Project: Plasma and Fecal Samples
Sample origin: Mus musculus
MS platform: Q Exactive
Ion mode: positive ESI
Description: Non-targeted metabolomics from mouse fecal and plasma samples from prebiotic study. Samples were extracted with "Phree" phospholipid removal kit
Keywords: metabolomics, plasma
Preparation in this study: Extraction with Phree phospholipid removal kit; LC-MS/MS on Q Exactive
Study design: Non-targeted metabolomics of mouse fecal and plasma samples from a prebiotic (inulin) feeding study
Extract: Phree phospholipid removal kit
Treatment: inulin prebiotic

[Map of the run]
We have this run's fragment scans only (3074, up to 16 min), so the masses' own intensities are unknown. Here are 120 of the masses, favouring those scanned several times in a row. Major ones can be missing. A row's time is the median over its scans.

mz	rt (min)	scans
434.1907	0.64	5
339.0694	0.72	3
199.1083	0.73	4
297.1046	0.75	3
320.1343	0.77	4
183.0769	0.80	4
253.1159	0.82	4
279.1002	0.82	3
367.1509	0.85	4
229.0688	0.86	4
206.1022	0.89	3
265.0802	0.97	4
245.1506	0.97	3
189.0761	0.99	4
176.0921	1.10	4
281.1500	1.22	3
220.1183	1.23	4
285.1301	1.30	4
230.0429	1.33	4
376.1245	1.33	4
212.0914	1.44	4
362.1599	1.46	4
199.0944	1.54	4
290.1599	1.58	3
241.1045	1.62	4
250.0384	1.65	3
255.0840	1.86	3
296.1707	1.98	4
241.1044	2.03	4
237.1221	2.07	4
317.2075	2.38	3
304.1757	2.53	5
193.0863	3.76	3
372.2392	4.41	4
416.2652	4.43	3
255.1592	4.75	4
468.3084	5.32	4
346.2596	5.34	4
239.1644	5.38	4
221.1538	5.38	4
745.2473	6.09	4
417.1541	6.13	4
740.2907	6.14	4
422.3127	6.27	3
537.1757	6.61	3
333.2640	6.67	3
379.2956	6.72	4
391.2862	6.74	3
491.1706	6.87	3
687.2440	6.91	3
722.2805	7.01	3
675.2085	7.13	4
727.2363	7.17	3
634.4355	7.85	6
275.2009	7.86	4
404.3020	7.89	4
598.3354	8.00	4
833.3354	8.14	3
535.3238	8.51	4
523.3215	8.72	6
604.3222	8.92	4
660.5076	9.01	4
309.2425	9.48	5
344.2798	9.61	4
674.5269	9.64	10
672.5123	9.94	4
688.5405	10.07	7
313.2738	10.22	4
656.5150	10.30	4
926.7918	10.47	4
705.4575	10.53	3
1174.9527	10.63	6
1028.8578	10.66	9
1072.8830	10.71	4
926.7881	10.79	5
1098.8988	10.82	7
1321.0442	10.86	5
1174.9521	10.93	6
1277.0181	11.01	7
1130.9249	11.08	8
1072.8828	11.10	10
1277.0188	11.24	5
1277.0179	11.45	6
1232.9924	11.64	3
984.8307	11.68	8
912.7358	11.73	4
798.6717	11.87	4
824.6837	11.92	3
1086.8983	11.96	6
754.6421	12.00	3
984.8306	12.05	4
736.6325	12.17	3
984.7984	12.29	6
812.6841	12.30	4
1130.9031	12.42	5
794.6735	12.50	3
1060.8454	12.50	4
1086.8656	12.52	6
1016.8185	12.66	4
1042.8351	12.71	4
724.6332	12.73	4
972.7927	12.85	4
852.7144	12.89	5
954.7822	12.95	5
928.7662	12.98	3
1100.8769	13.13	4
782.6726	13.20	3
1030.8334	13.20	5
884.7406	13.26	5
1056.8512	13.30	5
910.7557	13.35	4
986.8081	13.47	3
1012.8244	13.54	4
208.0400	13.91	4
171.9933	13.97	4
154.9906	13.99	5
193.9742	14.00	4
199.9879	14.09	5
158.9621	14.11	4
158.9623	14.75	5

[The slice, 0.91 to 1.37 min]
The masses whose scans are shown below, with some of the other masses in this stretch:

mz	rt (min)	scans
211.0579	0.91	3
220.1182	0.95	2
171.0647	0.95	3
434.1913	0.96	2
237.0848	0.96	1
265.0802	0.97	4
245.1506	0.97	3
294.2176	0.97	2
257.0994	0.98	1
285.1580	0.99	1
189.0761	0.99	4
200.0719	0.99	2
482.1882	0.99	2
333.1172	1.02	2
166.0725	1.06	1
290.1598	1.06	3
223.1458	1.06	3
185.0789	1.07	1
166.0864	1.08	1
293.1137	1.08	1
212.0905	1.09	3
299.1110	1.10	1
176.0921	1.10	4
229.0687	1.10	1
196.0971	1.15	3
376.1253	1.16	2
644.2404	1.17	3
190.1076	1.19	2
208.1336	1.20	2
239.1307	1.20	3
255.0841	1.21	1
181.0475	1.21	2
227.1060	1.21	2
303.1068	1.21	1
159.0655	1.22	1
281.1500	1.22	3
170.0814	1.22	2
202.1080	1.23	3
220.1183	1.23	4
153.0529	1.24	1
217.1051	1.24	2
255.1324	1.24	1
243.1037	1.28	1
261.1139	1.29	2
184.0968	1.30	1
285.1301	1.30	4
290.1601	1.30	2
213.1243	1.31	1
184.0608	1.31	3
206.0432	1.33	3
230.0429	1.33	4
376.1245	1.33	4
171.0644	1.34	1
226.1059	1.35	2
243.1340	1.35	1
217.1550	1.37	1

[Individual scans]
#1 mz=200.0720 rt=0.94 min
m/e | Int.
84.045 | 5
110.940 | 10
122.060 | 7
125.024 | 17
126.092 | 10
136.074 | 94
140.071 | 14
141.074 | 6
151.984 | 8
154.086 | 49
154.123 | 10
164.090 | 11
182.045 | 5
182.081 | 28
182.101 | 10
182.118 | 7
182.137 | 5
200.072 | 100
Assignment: Low-mass fragments fit 126.092 C7H12NO+.

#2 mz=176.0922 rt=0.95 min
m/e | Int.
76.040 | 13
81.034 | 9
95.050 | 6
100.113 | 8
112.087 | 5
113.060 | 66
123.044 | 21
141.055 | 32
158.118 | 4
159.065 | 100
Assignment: Ion C7H14NO4+, likely [M+NH4]+ of C7H10O4; structure open.
Fragment ions: 159.065 = C7H11O4+ | 141.055 = C7H9O3+ | 123.044 = C7H7O2+ | 113.060 = C6H9O2+ | 95.050 = C6H7O+ | 81.034 = C5H5O+

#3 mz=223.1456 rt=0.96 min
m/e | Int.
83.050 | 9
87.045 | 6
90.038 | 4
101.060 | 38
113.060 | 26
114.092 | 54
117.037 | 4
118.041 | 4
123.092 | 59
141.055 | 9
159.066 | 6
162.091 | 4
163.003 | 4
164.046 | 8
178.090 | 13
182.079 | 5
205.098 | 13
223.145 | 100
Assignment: Ion formula C12H19N2O2+; adduct and structure open.
Fragment ions: 223.145 = C12H19N2O2+ (precursor) | 162.091 = C10H12NO+ | 123.092 = C7H11N2+ | 114.092 = C6H12NO+ | 113.060 = C6H9O2+ | 101.060 = C5H9O2+ | 87.045 = C4H7O2+ | 83.050 = C5H7O+

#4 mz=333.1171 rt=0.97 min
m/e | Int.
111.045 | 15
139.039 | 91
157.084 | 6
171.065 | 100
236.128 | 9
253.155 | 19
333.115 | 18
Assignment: Ion C14H21O9+, likely [M+H]+ of C14H20O9; structure open.
Ranked candidates for C14H20O9 [M+H]+: Koaburaside, COc1cc(OC2OC(CO)C(O)C(O)C2O)cc(OC)c1O, p=23% | Leonuriside A, COc1cc(O)cc(OC)c1OC1OC(CO)C(O)C(O)C1O, p=7% | COc1ccc(O)c(OC2OC(CO)C(O)C(O)C2O)c1OC, p=3% | COc1cc(OC2OC(CO)C(O)C(O)C2O)cc(O)c1OC, p=3% | none of these, p=64%
Fragment ions: 171.065 = C8H11O4+ | 139.039 = C7H7O3+ | 111.045 = C6H7O2+

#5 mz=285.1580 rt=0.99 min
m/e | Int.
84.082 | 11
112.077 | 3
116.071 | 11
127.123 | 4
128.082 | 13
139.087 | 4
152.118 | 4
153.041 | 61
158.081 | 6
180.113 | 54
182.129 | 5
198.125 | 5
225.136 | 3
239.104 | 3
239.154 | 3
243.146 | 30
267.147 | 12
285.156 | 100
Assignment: Tentative composition C12H21N4O4+.
Fragment ions: 285.156 = C12H21N4O4+ (precursor) | 267.147 = C12H19N4O3+ | 243.146 = C10H19N4O3+ | 239.104 = C11H15N2O4+ | 198.125 = C9H16N3O2+ | 182.129 = C9H16N3O+ | 180.113 = C9H14N3O+ | 158.081 = C7H12NO3+ | 153.041 = C5H5N4O2+ | 152.118 = C8H14N3+ | 139.087 = C7H11N2O+ | 128.082 = C5H10N3O+ | 127.123 = C7H15N2+ | 116.071 = C5H10NO2+ | 112.077 = C6H10NO+ | 84.082 = C5H10N+

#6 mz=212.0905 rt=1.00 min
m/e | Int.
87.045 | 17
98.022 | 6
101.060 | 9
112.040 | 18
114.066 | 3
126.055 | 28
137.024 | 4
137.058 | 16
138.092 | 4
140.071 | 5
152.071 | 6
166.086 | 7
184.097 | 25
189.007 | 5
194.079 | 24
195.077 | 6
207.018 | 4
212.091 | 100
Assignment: Neutral losses: H2O to 194.079, CO to 184.097, CH2O2 to 166.086, C2H5NO2 to 137.058. Low-mass fragments fit 152.071 C8H10NO2+, 140.071 C7H10NO2+, 126.055 C6H8NO2+, 112.040 C5H6NO2+, 101.060 C5H9O2+, 87.045 C4H7O2+.

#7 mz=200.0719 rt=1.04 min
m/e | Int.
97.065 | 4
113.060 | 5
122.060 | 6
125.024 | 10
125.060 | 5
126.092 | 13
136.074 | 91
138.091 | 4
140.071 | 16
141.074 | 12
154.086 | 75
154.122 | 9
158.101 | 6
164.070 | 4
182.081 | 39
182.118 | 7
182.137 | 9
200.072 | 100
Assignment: Low-mass fragments fit 126.092 C7H12NO+.

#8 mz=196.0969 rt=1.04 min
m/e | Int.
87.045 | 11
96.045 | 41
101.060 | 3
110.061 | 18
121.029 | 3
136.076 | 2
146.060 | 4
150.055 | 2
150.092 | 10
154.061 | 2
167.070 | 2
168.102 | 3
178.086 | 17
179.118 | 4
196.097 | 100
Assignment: Ion C10H14NO3+, likely [M+H]+ of C10H13NO3; structure open.
Ranked candidates for C10H13NO3 [M+H]+: 2-(4-hydroxyanilino)-2-methylpropanoic acid, CC(C)(Nc1ccc(O)cc1)C(=O)O, p=7% | 4-hydroxy-N-(4-hydroxyphenyl)butanamide, O=C(CCCO)Nc1ccc(O)cc1, p=5% | none of these, p=88%
Fragment ions: 196.097 = C10H14NO3+ (precursor) | 178.086 = C10H12NO2+ | 168.102 = C9H14NO2+ | 167.070 = C9H11O3+ | 150.092 = C9H12NO+ | 150.055 = C8H8NO2+ | 146.060 = C9H8NO+ | 136.076 = C8H10NO+ | 121.029 = C7H5O2+ | 110.061 = C6H8NO+ | 101.060 = C5H9O2+ | 96.045 = C5H6NO+ | 87.045 = C4H7O2+

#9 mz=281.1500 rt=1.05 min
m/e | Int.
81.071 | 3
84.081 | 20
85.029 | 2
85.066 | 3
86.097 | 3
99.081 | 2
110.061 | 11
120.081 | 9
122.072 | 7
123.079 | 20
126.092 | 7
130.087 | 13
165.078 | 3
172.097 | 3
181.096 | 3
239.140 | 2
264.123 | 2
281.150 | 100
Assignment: Tentative composition C14H21N2O4+.
Fragment ions: 281.150 = C14H21N2O4+ (precursor) | 264.123 = C14H18NO4+ | 239.140 = C12H19N2O3+ | 172.097 = C8H14NO3+ | 130.087 = C6H12NO2+ | 126.092 = C7H12NO+ | 120.081 = C8H10N+ | 110.061 = C6H8NO+ | 99.081 = C6H11O+ | 86.097 = C5H12N+ | 85.066 = C5H9O+ | 85.029 = C4H5O2+ | 84.081 = C5H10N+ | 81.071 = C6H9+

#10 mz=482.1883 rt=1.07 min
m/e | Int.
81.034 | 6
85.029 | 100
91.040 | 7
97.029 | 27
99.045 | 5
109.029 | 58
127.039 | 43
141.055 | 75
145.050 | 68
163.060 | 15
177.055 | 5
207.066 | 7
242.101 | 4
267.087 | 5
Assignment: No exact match. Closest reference: Orcinol gentiobioside, Cc1cc(O)cc(OC2OC(COC3OC(CO)C(O)C(O)C3O)C(O)C(O)C2O)c1 ([M+NH4]+ 466.1919), shifted by +15.9949 (+O). Ion C19H32NO13+, neutral C19H28O13. Reads as an extra oxygen (hydroxylated or oxidized form). The link is tentative.
Fragment ions: 207.066 = C11H11O4+ | 163.060 = C6H11O5+ | 145.050 = C6H9O4+ | 141.055 = C7H9O3+ | 127.039 = C6H7O3+ | 109.029 = C6H5O2+ | 97.029 = C5H5O2+ | 85.029 = C4H5O2+ | 81.034 = C5H5O+

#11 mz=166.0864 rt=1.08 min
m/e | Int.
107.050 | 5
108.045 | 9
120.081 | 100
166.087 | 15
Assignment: [M+H]+, C9H11NO2, NC(Cc1ccccc1)C(=O)O, Phenylalanine [level 2].
Fragment ions: 166.087 = C9H12NO2+ (precursor) | 120.081 = C8H10N+ | 107.050 = C7H7O+

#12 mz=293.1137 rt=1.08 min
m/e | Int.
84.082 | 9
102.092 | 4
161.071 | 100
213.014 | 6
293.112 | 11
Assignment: Ion C14H17N2O5+, likely [M+H]+ of C14H16N2O5; structure open.
Fragment ions: 293.112 = C14H17N2O5+ (precursor) | 161.071 = C9H9N2O+ | 102.092 = C5H12NO+ | 84.082 = C5H10N+

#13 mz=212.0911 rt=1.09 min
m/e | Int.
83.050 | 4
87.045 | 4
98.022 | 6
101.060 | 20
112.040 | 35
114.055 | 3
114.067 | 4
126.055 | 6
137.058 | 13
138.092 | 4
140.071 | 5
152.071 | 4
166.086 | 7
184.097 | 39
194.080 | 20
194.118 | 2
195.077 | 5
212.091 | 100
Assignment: Ion C10H14NO4+, likely [M+H]+ of C10H13NO4; structure open. This scan alone may not settle the call.
Fragment ions: 212.091 = C10H14NO4+ (precursor) | 184.097 = C9H14NO3+ | 166.086 = C9H12NO2+ | 152.071 = C8H10NO2+ | 140.071 = C7H10NO2+ | 138.092 = C8H12NO+ | 126.055 = C6H8NO2+ | 114.055 = C5H8NO2+ | 112.040 = C5H6NO2+ | 101.060 = C5H9O2+ | 87.045 = C4H7O2+ | 83.050 = C5H7O+

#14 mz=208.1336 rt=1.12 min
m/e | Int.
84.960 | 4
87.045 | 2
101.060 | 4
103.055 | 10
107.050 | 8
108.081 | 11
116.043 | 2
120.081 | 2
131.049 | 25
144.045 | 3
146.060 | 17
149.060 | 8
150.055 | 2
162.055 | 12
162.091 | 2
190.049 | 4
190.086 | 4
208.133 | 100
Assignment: Tentative composition C12H18NO2+.
Fragment ions: 208.133 = C12H18NO2+ (precursor) | 162.091 = C10H12NO+ | 150.055 = C8H8NO2+ | 149.060 = C9H9O2+ | 146.060 = C9H8NO+ | 131.049 = C9H7O+ | 120.081 = C8H10N+ | 108.081 = C7H10N+ | 107.050 = C7H7O+ | 103.055 = C8H7+ | 101.060 = C5H9O2+ | 87.045 = C4H7O2+

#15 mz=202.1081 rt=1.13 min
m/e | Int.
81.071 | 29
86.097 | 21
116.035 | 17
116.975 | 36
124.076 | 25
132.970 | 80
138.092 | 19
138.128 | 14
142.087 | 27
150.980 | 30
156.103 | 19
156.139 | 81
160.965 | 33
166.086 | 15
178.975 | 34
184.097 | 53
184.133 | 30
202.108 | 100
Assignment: Ion C9H16NO4+, likely [M+H]+ of C9H15NO4; structure open.

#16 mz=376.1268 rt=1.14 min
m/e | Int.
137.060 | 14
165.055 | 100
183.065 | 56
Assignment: Formula candidates: C19H19N3NaO4+, score 0.13.

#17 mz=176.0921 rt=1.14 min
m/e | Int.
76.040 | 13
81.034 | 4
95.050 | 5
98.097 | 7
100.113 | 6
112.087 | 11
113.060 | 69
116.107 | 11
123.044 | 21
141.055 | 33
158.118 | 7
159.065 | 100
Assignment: Ion C7H14NO4+, likely [M+NH4]+ of C7H10O4; structure open.
Fragment ions: 159.065 = C7H11O4+ | 141.055 = C7H9O3+ | 123.044 = C7H7O2+ | 113.060 = C6H9O2+ | 95.050 = C6H7O+ | 81.034 = C5H5O+

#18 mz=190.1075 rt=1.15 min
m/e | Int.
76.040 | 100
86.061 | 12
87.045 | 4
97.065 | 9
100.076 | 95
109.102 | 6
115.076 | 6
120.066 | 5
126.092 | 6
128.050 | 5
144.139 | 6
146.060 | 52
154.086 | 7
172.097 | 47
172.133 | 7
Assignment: Ion formula C8H16NO4+; adduct and structure open. Class: Carboxylic acids and derivatives.
Fragment ions: 172.097 = C8H14NO3+ | 154.086 = C8H12NO2+ | 126.092 = C7H12NO+ | 120.066 = C4H10NO3+ | 115.076 = C6H11O2+ | 100.076 = C5H10NO+ | 97.065 = C6H9O+ | 87.045 = C4H7O2+ | 86.061 = C4H8NO+ | 76.040 = C2H6NO2+

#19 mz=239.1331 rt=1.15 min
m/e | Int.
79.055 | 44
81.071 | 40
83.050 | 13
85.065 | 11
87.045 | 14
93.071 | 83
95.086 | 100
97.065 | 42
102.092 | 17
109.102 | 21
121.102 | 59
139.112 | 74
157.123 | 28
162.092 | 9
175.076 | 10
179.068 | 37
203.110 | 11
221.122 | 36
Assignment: Low-mass fragments fit 121.102 C9H13+, 109.102 C8H13+, 95.086 C7H11+, 93.071 C7H9+, 81.071 C6H9+, 79.055 C6H7+.

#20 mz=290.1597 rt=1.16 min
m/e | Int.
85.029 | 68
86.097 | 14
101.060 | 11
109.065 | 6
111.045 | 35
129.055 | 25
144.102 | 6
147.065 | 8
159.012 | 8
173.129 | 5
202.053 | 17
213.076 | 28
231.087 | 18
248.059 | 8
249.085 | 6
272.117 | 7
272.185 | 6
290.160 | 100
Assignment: Lipid: CAR 6:1;O2 (C13H23NO6, [M+H]+).
Fragment ions: 290.160 = C13H24NO6+ (precursor) | 231.087 = C10H15O6+ | 213.076 = C10H13O5+ | 147.065 = C6H11O4+ | 144.102 = C7H14NO2+ | 129.055 = C6H9O3+ | 111.045 = C6H7O2+ | 109.065 = C7H9O+ | 101.060 = C5H9O2+ | 86.097 = C5H12N+ | 85.029 = C4H5O2+

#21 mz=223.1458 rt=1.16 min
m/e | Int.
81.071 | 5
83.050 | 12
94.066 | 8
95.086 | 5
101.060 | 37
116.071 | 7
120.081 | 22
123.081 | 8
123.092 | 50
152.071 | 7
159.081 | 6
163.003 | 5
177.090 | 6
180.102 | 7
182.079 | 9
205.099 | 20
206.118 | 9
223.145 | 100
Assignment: Low-mass fragments fit 123.092 C7H11N2+, 123.081 C8H11O+, 120.081 C8H10N+, 116.071 C5H10NO2+, 101.060 C5H9O2+, 95.086 C7H11+, 94.066 C6H8N+, 83.050 C5H7O+, 81.071 C6H9+. Possible markers: 120.081 (phenylalanine immonium).

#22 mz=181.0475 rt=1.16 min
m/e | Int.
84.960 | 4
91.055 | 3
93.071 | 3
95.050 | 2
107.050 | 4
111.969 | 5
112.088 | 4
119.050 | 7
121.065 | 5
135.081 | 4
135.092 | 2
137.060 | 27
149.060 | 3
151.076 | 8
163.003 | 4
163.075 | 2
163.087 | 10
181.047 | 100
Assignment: Ion formula C7H10NaO4+; adduct and structure open. This ion alone may not settle the call.

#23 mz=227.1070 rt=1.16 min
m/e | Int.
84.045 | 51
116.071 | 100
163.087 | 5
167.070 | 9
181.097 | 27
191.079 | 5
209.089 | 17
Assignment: Unassigned.

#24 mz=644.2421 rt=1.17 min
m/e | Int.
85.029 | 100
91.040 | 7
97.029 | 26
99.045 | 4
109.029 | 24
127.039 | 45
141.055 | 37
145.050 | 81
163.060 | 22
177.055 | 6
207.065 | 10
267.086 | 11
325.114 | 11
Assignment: Ion C25H42NO18+, likely [M+NH4]+ of C25H38O18; structure open.
Ranked candidates for C25H38O18 [M+NH4]+: COc1cc(O)ccc1OC1OC(COC2OC(COC3OC(CO)C(O)C(O)C3O)C(O)C(O)C2O)C(O)C(O)C1O, p=7% | COc1cc(OC2OC(COC3OC(COC4OC(CO)C(O)C(O)C4O)C(O)C(O)C3O)C(O)C(O)C2O)ccc1O, p=7% | COc1ccc(OC2OC(COC3OC(COC4OC(CO)C(O)C(O)C4O)C(O)C(O)C3O)C(O)C(O)C2O)cc1O, p=6% | none of these, p=80%
Fragment ions: 325.114 = C12H21O10+ | 267.086 = C13H15O6+ | 207.065 = C11H11O4+ | 177.055 = C10H9O3+ | 163.060 = C6H11O5+ | 145.050 = C6H9O4+ | 141.055 = C7H9O3+ | 127.039 = C6H7O3+ | 109.029 = C6H5O2+ | 99.045 = C5H7O2+ | 97.029 = C5H5O2+ | 91.040 = C3H7O3+ | 85.029 = C4H5O2+

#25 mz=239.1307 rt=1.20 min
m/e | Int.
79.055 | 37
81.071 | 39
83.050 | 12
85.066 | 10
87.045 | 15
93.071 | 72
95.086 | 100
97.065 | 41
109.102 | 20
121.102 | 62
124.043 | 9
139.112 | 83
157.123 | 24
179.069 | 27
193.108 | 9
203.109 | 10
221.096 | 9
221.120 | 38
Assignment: Neutral losses: H2O to 221.120. Low-mass fragments fit 121.102 C9H13+, 109.102 C8H13+, 95.086 C7H11+, 93.071 C7H9+, 81.071 C6H9+, 79.055 C6H7+. Formula candidates: C10H23O4S+, score 0.14.

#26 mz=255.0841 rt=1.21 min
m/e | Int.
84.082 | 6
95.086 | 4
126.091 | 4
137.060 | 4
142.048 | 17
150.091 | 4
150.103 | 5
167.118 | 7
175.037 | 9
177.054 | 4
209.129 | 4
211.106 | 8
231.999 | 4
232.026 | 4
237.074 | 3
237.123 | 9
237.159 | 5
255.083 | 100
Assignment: Neutral losses: H2O to 237.074. Low-mass fragments fit 95.086 C7H11+.

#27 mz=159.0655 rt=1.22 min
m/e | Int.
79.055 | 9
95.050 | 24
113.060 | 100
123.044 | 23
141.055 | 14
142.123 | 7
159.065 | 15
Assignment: Ion formula C7H11O4+; adduct and structure open.
Fragment ions: 159.065 = C7H11O4+ (precursor) | 141.055 = C7H9O3+ | 123.044 = C7H7O2+ | 113.060 = C6H9O2+ | 95.050 = C6H7O+ | 79.055 = C6H7+

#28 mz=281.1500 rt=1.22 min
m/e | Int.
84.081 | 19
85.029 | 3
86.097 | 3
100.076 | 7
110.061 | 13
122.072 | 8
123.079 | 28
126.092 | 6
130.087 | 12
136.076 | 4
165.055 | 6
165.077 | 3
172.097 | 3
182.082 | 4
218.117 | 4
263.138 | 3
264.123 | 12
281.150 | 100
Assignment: Ion C14H21N2O4+, likely [M+H]+ of C14H20N2O4; structure open.
Ranked candidates for C14H20N2O4 [M+H]+: CC(=O)NC(CCCCNc1ccc(O)cc1)C(=O)O (in silico), p=13% | 2-(5-aminopentanoylamino)-3-(4-hydroxyphenyl)propanoic acid, NCCCCC(=O)NC(Cc1ccc(O)cc1)C(=O)O, p=7% | none of these, p=80%
Fragment ions: 281.150 = C14H21N2O4+ (precursor) | 264.123 = C14H18NO4+ | 218.117 = C13H16NO2+ | 182.082 = C9H12NO3+ | 172.097 = C8H14NO3+ | 165.055 = C9H9O3+ | 136.076 = C8H10NO+ | 130.087 = C6H12NO2+ | 126.092 = C7H12NO+ | 110.061 = C6H8NO+ | 100.076 = C5H10NO+ | 86.097 = C5H12N+ | 85.029 = C4H5O2+ | 84.081 = C5H10N+

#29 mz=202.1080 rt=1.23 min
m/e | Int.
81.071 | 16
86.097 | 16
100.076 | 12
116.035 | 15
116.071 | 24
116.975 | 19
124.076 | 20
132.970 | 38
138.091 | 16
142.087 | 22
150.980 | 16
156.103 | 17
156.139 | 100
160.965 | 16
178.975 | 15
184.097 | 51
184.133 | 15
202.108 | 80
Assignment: Ion C9H16NO4+, likely [M+H]+ of C9H15NO4; structure open.
Fragment ions: 202.108 = C9H16NO4+ (precursor) | 184.097 = C9H14NO3+ | 156.103 = C8H14NO2+ | 142.087 = C7H12NO2+ | 138.091 = C8H12NO+ | 124.076 = C7H10NO+ | 116.071 = C5H10NO2+ | 116.035 = C4H6NO3+ | 100.076 = C5H10NO+ | 86.097 = C5H12N+ | 81.071 = C6H9+

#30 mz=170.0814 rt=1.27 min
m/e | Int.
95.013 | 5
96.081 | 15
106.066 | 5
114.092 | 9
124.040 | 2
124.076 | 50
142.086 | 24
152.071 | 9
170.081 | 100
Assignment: Ion formula C8H12NO3+; adduct and structure open.
Fragment ions: 170.081 = C8H12NO3+ (precursor) | 152.071 = C8H10NO2+ | 142.086 = C7H12NO2+ | 124.076 = C7H10NO+ | 124.040 = C6H6NO2+ | 114.092 = C6H12NO+ | 106.066 = C7H8N+ | 96.081 = C6H10N+ | 95.013 = C5H3O2+

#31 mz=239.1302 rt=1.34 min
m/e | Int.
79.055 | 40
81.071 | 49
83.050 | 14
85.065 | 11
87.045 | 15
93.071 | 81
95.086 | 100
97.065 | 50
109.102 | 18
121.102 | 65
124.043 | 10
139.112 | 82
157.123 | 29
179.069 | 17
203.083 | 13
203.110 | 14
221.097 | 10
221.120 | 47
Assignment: Neutral losses: H2O to 221.120, 2 H2O to 203.110. Formula candidates: C10H23O4S+, score 0.65. The first would be C10H22O4S as [M+H]+. Assuming C10H23O4S+: fragments: 203.110 C10H19O2S+, 157.123 C9H17O2+, 139.112 C9H15O+, 121.102 C9H13+, 109.102 C8H13+, 97.065 C6H9O+, 95.086 C7H11+, 93.071 C7H9+, 87.045 C4H7O2+, 85.065 C5H9O+, 83.050 C5H7O+, 81.071 C6H9+, 79.055 C6H7+.

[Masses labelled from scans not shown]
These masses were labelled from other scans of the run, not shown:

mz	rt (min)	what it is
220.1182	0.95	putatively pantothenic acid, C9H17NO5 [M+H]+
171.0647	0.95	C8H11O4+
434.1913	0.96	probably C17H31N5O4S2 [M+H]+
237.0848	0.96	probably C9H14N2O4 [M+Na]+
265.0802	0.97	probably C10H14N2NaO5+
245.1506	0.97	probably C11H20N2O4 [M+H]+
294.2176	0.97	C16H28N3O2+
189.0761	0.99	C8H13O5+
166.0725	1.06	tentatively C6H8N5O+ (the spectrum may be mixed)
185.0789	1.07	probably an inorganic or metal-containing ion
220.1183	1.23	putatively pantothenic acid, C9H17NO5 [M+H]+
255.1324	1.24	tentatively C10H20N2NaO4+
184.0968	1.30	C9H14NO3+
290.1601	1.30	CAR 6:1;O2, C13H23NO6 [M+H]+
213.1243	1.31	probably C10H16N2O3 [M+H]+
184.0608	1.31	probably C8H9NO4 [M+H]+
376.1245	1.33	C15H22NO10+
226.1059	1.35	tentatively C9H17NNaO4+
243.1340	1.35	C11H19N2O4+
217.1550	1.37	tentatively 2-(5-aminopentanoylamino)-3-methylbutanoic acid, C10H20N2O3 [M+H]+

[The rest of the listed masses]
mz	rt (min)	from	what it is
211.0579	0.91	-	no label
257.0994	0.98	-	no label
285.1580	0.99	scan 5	tentatively C12H21N4O4+
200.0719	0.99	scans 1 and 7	no label
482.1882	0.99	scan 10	probably C19H28O13 [M+NH4]+
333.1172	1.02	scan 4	probably C14H20O9 [M+H]+
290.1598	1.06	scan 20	CAR 6:1;O2, C13H23NO6 [M+H]+
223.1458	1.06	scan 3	C12H19N2O2+
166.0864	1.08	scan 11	putatively Phenylalanine, C9H11NO2 [M+H]+
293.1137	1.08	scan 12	probably C14H16N2O5 [M+H]+
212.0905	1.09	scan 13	probably C10H13NO4 [M+H]+
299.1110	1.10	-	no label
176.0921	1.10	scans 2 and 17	probably C7H10O4 [M+NH4]+
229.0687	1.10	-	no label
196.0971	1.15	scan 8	probably C10H13NO3 [M+H]+
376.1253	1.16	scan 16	no label
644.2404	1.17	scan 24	probably C25H38O18 [M+NH4]+
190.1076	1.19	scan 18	C8H16NO4+
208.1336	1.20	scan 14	tentatively C12H18NO2+
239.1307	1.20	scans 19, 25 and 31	no label
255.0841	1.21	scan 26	no label
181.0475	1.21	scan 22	probably C7H10NaO4+
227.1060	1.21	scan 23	no label
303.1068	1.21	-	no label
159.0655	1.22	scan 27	C7H11O4+
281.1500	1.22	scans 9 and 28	probably C14H20N2O4 [M+H]+
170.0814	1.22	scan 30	C8H12NO3+
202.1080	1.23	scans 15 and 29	probably C9H15NO4 [M+H]+
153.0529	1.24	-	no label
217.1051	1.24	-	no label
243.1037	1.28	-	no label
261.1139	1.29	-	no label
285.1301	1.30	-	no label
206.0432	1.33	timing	probably [M+Na]+ of the molecule that gives 184.0608 (C8H9NO4)
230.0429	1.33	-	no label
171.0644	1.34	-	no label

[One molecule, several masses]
- At 1.31 min, 2 masses probably come from one molecule, C8H9NO4: 184.0608 [M+H]+ and 206.0432 [M+Na]+.